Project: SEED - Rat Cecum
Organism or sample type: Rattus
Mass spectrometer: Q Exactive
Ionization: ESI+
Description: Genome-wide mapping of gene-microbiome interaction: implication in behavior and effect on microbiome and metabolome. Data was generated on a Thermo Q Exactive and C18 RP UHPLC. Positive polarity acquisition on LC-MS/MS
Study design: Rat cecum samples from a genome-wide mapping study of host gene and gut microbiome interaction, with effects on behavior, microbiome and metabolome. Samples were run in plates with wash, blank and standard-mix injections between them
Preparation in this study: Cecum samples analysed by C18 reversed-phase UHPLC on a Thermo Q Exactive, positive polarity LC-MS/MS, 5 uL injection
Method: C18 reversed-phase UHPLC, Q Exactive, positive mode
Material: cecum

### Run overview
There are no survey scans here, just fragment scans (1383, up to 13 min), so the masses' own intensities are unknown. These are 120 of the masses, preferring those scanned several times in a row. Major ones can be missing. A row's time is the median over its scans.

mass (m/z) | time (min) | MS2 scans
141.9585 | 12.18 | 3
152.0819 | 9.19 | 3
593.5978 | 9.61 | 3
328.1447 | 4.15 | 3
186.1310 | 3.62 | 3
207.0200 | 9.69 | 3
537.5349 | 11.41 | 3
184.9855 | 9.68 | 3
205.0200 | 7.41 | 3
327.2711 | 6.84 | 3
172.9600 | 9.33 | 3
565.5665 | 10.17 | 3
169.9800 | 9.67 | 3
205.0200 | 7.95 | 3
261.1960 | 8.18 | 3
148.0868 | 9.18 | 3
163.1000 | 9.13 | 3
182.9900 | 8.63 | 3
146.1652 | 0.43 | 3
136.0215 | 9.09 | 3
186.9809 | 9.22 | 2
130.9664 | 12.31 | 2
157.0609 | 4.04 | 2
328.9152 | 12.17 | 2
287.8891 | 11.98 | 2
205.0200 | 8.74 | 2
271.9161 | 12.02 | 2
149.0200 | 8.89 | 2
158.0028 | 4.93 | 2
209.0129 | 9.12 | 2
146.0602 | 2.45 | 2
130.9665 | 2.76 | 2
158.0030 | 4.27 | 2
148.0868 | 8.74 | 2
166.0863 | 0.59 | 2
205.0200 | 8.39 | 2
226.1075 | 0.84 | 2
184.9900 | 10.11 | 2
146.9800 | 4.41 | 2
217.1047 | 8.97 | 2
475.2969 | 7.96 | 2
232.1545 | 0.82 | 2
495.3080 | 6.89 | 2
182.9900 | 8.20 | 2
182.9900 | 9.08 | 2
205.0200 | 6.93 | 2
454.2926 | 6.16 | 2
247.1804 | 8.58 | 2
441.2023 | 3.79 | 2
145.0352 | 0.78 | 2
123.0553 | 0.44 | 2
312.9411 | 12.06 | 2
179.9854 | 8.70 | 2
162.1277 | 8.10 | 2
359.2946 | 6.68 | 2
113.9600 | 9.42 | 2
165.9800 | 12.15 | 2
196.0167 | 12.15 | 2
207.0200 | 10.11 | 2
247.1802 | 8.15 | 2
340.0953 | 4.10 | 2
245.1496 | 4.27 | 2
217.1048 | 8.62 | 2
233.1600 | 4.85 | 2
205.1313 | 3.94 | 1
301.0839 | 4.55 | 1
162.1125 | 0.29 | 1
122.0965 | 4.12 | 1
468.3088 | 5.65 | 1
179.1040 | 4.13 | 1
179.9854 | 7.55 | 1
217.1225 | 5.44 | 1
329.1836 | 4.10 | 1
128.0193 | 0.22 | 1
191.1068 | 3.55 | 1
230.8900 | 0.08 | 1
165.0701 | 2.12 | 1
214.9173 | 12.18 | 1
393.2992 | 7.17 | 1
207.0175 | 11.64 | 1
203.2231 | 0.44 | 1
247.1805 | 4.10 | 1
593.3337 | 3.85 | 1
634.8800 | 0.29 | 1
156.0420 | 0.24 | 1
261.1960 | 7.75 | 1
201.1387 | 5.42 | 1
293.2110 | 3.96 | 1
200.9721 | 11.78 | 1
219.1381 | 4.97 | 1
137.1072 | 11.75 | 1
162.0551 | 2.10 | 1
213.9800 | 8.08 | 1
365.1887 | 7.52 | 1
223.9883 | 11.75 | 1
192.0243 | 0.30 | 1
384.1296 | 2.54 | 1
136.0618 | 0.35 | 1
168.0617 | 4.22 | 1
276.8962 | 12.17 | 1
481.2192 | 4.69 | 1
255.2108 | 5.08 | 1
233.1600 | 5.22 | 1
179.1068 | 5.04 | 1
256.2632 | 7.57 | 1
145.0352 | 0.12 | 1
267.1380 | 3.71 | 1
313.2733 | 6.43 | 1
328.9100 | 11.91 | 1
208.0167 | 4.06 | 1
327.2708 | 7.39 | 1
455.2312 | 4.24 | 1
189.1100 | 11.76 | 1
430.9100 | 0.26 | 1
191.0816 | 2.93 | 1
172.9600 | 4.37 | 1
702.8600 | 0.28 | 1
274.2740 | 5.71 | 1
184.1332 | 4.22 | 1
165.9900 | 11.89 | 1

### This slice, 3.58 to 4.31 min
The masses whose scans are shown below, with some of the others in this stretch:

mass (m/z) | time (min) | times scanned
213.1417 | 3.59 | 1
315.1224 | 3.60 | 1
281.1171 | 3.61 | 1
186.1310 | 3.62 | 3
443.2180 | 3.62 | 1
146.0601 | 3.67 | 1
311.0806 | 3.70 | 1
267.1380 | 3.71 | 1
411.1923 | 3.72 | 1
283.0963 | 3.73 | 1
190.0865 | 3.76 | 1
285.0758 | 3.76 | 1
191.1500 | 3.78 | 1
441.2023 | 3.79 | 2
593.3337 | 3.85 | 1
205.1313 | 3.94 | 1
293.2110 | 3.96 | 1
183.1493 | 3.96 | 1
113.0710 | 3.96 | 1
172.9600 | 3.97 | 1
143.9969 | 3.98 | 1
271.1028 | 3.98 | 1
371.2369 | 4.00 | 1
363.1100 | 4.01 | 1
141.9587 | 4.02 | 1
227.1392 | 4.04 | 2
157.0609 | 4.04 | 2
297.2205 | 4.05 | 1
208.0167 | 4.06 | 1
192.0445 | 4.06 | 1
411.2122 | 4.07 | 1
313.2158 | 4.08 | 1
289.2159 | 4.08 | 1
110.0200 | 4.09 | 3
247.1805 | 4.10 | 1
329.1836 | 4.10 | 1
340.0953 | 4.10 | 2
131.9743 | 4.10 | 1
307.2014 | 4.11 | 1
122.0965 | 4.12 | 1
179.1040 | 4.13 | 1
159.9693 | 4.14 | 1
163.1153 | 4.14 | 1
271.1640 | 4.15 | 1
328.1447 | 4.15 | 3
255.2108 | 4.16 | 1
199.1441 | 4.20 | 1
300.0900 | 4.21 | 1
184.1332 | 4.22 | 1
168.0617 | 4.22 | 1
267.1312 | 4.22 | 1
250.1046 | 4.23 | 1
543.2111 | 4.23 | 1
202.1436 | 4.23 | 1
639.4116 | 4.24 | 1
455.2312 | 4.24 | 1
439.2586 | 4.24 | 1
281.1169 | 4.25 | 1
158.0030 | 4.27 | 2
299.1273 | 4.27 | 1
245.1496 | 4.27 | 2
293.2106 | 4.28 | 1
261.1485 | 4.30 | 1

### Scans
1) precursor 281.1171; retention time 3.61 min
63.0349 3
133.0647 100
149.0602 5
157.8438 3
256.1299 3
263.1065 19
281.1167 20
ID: Composition C18H17O3+; not identified further. Class: Furanoid lignans.
Fragment ions:
133.0647 = C9H9O+
149.0602 = C9H9O2+
263.1065 = C18H15O2+ (H2O lost)
281.1167 = C18H17O3+ precursor

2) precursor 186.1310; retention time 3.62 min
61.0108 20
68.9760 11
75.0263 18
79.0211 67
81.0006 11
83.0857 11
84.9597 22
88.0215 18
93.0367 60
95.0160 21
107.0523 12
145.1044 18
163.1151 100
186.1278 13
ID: Ion formula probably C10H20NS+. A better scan would help confirm this. Much of the strong signal is not assigned to this ion.

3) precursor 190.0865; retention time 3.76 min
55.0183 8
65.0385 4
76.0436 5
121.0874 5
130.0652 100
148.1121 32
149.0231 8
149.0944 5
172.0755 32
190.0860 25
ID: [M+H]+ of C11H11NO2; best candidate, uncertain: Indole-3-propionic acid, O=C(O)CCc1c[nH]c2ccccc12.
Chance of each structure for C11H11NO2 [M+H]+:
0.56 Indole-3-propionic acid, O=C(O)CCc1c[nH]c2ccccc12
0.44 other
Fragment ions:
55.0183 = C3H3O+
65.0385 = C5H5+
130.0652 = C9H8N+ (C2H4O2 lost)
172.0755 = C11H10NO+ (H2O lost)
190.0860 = C11H12NO2+ precursor

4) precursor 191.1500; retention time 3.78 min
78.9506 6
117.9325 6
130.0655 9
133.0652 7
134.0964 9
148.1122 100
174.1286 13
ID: No annotation.

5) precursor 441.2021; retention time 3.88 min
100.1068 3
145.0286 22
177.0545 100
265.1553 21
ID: [M+H]+ of C24H28N2O6: Diferuloyl putrescine, COc1cc(C=CC(=O)NCCCCNC(=O)C=Cc2ccc(O)c(OC)c2)ccc1O. Class: Cinnamic acids and derivatives.
Chance of each structure for C24H28N2O6 [M+H]+:
0.94 Diferuloyl putrescine, COc1cc(C=CC(=O)NCCCCNC(=O)C=Cc2ccc(O)c(OC)c2)ccc1O
0.06 other
Fragment ions:
145.0286 = C9H5O2+
177.0545 = C10H9O3+ feruloyl acylium
265.1553 = C14H21N2O3+ (*NCCCCNC(=O)C=Cc1ccc(O)c(OC)c1)

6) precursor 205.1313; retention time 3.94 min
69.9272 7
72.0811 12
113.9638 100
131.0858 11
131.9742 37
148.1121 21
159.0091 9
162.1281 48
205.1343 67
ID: Composition C10H18N2NaO+; not identified further. Another ion of the same compound would help confirm this.

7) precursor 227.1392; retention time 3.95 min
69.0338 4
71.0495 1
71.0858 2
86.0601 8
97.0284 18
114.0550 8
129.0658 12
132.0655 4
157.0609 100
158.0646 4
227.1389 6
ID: C11H19N2O3+; most likely C11H18N2O3 as [M+H]+. No structure assigned.
Fragment ions:
69.0338 = C4H5O+
86.0601 = C4H8NO+
97.0284 = C5H5O2+
114.0550 = C5H8NO2+
129.0658 = C5H9N2O2+ (C6H10O lost)
157.0609 = C6H9N2O3+ (C5H10 lost)
227.1389 = C11H19N2O3+ precursor

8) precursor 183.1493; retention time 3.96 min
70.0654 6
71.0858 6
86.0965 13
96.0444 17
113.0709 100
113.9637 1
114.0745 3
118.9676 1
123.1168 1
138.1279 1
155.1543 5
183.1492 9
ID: Composition C10H19N2O+; not identified further.
Fragment ions:
70.0654 = C4H8N+
71.0858 = C5H11+
86.0965 = C5H12N+ (C5H7NO lost)
96.0444 = C5H6NO+ (C5H13N lost)
113.0709 = C5H9N2O+ (C5H10 lost)
155.1543 = C9H19N2+ (CO lost)
183.1492 = C10H19N2O+ precursor

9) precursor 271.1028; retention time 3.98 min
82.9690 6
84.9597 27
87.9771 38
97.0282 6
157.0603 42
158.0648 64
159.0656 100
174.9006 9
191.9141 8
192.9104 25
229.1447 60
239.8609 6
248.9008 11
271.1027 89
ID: Small ions: 157.0603 C6H9N2O3+.

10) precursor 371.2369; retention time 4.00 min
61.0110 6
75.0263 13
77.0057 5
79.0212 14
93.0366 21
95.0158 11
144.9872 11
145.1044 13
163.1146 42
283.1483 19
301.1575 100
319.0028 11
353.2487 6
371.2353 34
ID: Ranked ion formulas (unconfirmed): C19H35N2O3S+ 0.24.

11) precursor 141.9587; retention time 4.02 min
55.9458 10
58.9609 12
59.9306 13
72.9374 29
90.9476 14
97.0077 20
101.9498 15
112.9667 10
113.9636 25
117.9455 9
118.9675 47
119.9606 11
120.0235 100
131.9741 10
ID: Likely inorganic or metal-containing ion.

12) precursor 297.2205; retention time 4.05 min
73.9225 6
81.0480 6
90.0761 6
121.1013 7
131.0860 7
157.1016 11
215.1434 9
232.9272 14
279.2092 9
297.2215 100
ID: Ion formula probably C21H29O+. A better scan would help confirm this.

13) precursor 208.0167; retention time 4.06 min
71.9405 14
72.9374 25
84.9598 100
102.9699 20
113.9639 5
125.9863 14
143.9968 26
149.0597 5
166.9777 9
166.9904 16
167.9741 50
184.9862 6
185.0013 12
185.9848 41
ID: Likely inorganic or metal-containing ion.

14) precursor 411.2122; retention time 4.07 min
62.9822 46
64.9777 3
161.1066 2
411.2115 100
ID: Ion formula probably C24H31N2O2S+. A better scan would help confirm this.

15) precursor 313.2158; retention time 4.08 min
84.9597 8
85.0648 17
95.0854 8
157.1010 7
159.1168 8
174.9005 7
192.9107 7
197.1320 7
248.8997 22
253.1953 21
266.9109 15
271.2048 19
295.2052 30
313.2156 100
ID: Composition C21H29O2+; not identified further.
Chance of each structure:
0.05 CC12CCC(O)CC1=CCC1C2CCC2(C)C1CC1CC(=O)OC12 as [M+H-H2O]+
0.05 C=C=CC12CCC(=O)CC1CCC1C3CCC(=O)C3(C)CCC12 as [M+H]+
0.90 other
Fragment ions:
85.0648 = C5H9O+
95.0854 = C7H11+
157.1010 = C12H13+
159.1168 = C12H15+
197.1320 = C15H17+
253.1953 = C19H25+ (C2H4O2 lost)
271.2048 = C19H27O+ (C2H2O lost)
295.2052 = C21H27O+ (H2O lost)
313.2156 = C21H29O2+ precursor

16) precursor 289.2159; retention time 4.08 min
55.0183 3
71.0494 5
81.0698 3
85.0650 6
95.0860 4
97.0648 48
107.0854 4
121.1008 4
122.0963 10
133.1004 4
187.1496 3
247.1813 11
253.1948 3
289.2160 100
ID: C19H29O2+; most likely C19H28O2 as [M+H]+. No structure assigned.
Chance of each structure for C19H28O2 [M+H]+:
0.09 CC(=O)C1(C)CCC2C(CCC3=CC(=O)CCC32C)C1C
0.05 CC12CCC3C(CCC4CCC(=O)CC43C)C1CCC2=O
0.04 17beta-hydroxy-5-androsten-3-one, CC12CCC(=O)CC1=CCC1C2CCC2(C)C(O)CCC12
0.82 other
Fragment ions:
55.0183 = C3H3O+
71.0494 = C4H7O+
81.0698 = C6H9+
85.0650 = C5H9O+
95.0860 = C7H11+
97.0648 = C6H9O+
107.0854 = C8H11+
121.1008 = C9H13+
133.1004 = C10H13+
253.1948 = C19H25+ (2 H2O lost)
289.2160 = C19H29O2+ precursor

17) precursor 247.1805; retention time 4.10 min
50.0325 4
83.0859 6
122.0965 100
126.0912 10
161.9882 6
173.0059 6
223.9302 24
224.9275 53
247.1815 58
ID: C15H23N2O+; most likely C15H22N2O as [M+H]+. No structure assigned. A better scan would help confirm this.
Fragment ions:
83.0859 = C6H11+
122.0965 = C8H12N+
126.0912 = C7H12NO+
247.1815 = C15H23N2O+ precursor

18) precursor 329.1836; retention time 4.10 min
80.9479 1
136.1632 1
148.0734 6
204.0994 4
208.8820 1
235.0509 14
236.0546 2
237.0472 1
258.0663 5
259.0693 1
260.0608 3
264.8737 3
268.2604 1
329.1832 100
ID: Ion formula probably C17H26N2NaO3+. A better scan would help confirm this.

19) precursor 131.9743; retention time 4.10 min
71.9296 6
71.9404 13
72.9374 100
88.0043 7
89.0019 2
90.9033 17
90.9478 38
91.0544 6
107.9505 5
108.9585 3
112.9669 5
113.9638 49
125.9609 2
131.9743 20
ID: Likely inorganic or metal-containing ion.

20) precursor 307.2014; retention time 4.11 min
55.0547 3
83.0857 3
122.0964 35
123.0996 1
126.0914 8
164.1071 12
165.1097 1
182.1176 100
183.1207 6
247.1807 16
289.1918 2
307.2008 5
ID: Ion formula probably C17H27N2O3+.
Fragment ions:
122.0964 = C8H12N+
126.0914 = C7H12NO+
164.1071 = C10H14NO+
182.1176 = C10H16NO2+
247.1807 = C15H23N2O+ (C2H4O2 lost)
307.2008 = C17H27N2O3+ precursor

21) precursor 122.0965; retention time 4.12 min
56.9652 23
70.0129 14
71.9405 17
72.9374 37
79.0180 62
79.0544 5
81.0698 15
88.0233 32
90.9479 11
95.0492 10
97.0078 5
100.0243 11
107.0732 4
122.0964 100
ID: Composition C8H12N+; not identified further. A better scan would help confirm this. Much of the strong signal is not assigned to this ion.

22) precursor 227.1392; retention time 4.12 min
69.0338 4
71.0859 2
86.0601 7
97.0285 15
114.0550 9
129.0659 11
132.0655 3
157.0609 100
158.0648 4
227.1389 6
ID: C11H19N2O3+; most likely C11H18N2O3 as [M+H]+. No structure assigned. Class: Azolidines.
Fragment ions:
86.0601 = C4H8NO+
97.0285 = C5H5O2+
114.0550 = C5H8NO2+
129.0659 = C5H9N2O2+ (C6H10O lost)
157.0609 = C6H9N2O3+ (C5H10 lost)
227.1389 = C11H19N2O3+ precursor

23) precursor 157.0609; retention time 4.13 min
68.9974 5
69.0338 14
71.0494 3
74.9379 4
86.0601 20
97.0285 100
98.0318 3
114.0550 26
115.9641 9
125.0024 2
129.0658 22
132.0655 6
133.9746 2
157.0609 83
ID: Composition C6H9N2O3+; not identified further. Class: Diazines. Possibly formed in the source.
Fragment ions:
68.9974 = C3HO2+ (C3H8N2O lost)
69.0338 = C4H5O+ (C2H4N2O2 lost)
86.0601 = C4H8NO+ (C2HNO2 lost)
97.0285 = C5H5O2+ (CH4N2O lost)
114.0550 = C5H8NO2+ (HNCO lost)
129.0658 = C5H9N2O2+ (CO lost)
157.0609 = C6H9N2O3+ precursor

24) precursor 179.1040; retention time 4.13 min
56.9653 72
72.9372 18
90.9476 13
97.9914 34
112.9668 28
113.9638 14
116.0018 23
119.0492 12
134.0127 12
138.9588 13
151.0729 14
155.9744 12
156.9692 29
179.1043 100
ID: Ion formula probably C9H16NaO2+. Another ion of the same compound would help confirm this. Much of the strong signal is not assigned to this ion.

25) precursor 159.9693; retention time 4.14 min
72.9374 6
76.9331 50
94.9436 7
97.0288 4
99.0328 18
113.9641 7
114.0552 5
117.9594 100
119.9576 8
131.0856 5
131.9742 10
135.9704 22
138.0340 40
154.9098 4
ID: Likely inorganic or metal-containing ion.

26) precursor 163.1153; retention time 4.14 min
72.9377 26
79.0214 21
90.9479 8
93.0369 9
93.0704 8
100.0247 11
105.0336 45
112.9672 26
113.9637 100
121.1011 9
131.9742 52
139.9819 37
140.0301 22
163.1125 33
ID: Composition C8H19OS+; not identified further. A better scan would help confirm this. Much of the strong signal is not assigned to this ion.

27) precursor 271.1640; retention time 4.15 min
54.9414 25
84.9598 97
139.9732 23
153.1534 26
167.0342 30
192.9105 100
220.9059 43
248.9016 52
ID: Likely inorganic or metal-containing ion.

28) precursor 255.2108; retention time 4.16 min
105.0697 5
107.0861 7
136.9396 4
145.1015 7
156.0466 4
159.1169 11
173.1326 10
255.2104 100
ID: Composition C19H27+; not identified further.
Fragment ions:
105.0697 = C8H9+
107.0861 = C8H11+
145.1015 = C11H13+
159.1169 = C12H15+ (C7H12 lost)
173.1326 = C13H17+ (C6H10 lost)
255.2104 = C19H27+ precursor

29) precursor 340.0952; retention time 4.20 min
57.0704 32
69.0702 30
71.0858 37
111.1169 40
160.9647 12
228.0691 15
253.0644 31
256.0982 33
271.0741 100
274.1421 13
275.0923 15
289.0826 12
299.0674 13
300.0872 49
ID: Small ions: 111.1169 C8H15+, 71.0858 C5H11+, 69.0702 C5H9+, 57.0704 C4H9+.

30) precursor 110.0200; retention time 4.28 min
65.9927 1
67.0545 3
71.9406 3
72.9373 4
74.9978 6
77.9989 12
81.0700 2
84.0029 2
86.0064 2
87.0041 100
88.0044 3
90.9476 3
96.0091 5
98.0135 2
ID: Likely inorganic or metal-containing ion. A better scan would help confirm this.

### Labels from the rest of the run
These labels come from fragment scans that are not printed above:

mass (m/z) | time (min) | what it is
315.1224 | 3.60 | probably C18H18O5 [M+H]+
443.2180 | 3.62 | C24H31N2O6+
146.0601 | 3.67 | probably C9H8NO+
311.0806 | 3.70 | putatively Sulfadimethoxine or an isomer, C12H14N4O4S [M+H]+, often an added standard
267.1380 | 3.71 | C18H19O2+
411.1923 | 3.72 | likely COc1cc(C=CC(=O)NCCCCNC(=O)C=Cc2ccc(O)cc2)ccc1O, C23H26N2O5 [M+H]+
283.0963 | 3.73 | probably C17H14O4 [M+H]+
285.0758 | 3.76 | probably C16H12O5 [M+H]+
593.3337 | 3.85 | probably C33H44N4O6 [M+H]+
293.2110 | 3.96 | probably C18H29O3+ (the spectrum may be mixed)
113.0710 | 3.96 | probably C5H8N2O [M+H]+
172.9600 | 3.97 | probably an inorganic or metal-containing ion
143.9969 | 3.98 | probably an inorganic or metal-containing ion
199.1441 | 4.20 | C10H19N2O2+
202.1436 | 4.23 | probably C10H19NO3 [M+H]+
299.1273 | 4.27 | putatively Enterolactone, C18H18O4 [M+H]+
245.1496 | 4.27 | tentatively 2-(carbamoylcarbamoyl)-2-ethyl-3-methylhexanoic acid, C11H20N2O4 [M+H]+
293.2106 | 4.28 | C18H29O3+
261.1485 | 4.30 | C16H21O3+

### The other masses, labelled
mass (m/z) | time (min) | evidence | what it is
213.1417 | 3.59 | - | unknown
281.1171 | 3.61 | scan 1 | C18H17O3+
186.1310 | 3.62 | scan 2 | tentatively C10H20NS+ (the spectrum may be mixed)
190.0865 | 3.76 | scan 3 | tentatively Indole-3-propionic acid, C11H11NO2 [M+H]+
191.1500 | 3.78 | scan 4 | unknown
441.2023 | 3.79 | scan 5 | Diferuloyl putrescine, C24H28N2O6 [M+H]+
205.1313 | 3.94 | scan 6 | probably C10H18N2NaO+
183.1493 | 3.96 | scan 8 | C10H19N2O+
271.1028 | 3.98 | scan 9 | unknown
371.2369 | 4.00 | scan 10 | unknown
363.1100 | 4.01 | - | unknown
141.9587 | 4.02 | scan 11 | probably an inorganic or metal-containing ion
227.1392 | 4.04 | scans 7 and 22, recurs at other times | probably C11H18N2O3 [M+H]+ (perhaps background, or a peak's tail)
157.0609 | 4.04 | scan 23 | C6H9N2O3+
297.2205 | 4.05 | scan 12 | tentatively C21H29O+
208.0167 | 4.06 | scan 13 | probably an inorganic or metal-containing ion
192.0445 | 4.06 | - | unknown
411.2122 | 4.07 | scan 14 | tentatively C24H31N2O2S+
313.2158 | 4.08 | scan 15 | C21H29O2+
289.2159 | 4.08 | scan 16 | probably C19H28O2 [M+H]+
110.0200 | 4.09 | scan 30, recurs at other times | probably an inorganic or metal-containing ion (perhaps background, or a peak's tail)
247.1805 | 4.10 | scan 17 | probably C15H22N2O [M+H]+
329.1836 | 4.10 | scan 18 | tentatively C17H26N2NaO3+
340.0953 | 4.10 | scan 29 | unknown
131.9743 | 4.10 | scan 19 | probably an inorganic or metal-containing ion
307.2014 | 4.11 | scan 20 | tentatively C17H27N2O3+
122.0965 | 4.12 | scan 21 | probably C8H12N+ (the spectrum may be mixed)
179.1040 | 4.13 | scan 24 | tentatively C9H16NaO2+ (the spectrum may be mixed)
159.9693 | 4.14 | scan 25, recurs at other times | probably an inorganic or metal-containing ion (perhaps background, or a peak's tail)
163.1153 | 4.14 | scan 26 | probably C8H19OS+ (the spectrum may be mixed)
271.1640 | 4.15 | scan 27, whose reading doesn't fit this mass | unknown
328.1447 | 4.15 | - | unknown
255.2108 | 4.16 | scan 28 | C19H27+
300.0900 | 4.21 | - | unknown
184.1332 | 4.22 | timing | probably [M+H-H2O]+ of the molecule that gives 202.1436 (C10H19NO3)
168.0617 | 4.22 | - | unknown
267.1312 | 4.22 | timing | probably [M+Na]+ of the molecule that gives 245.1496 (C11H20N2O4)
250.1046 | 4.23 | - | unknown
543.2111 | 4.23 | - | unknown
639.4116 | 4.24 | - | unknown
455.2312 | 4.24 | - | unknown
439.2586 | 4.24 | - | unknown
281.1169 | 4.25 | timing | probably [M+H-H2O]+ of the molecule that gives 299.1273 (putatively Enterolactone)
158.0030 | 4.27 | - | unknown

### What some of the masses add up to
- At 4.23 min, 2 masses probably come from one molecule, C10H19NO3: 202.1436 [M+H]+ and 184.1332 [M+H-H2O]+.
- At 4.27 min, 2 masses probably come from one molecule, putatively Enterolactone (C18H18O4): 299.1273 [M+H]+ and 281.1169 [M+H-H2O]+.
- At 4.27 min, 2 masses probably come from one molecule, tentatively 2-(carbamoylcarbamoyl)-2-ethyl-3-methylhexanoic acid (C11H20N2O4): 245.1496 [M+H]+ and 267.1312 [M+Na]+.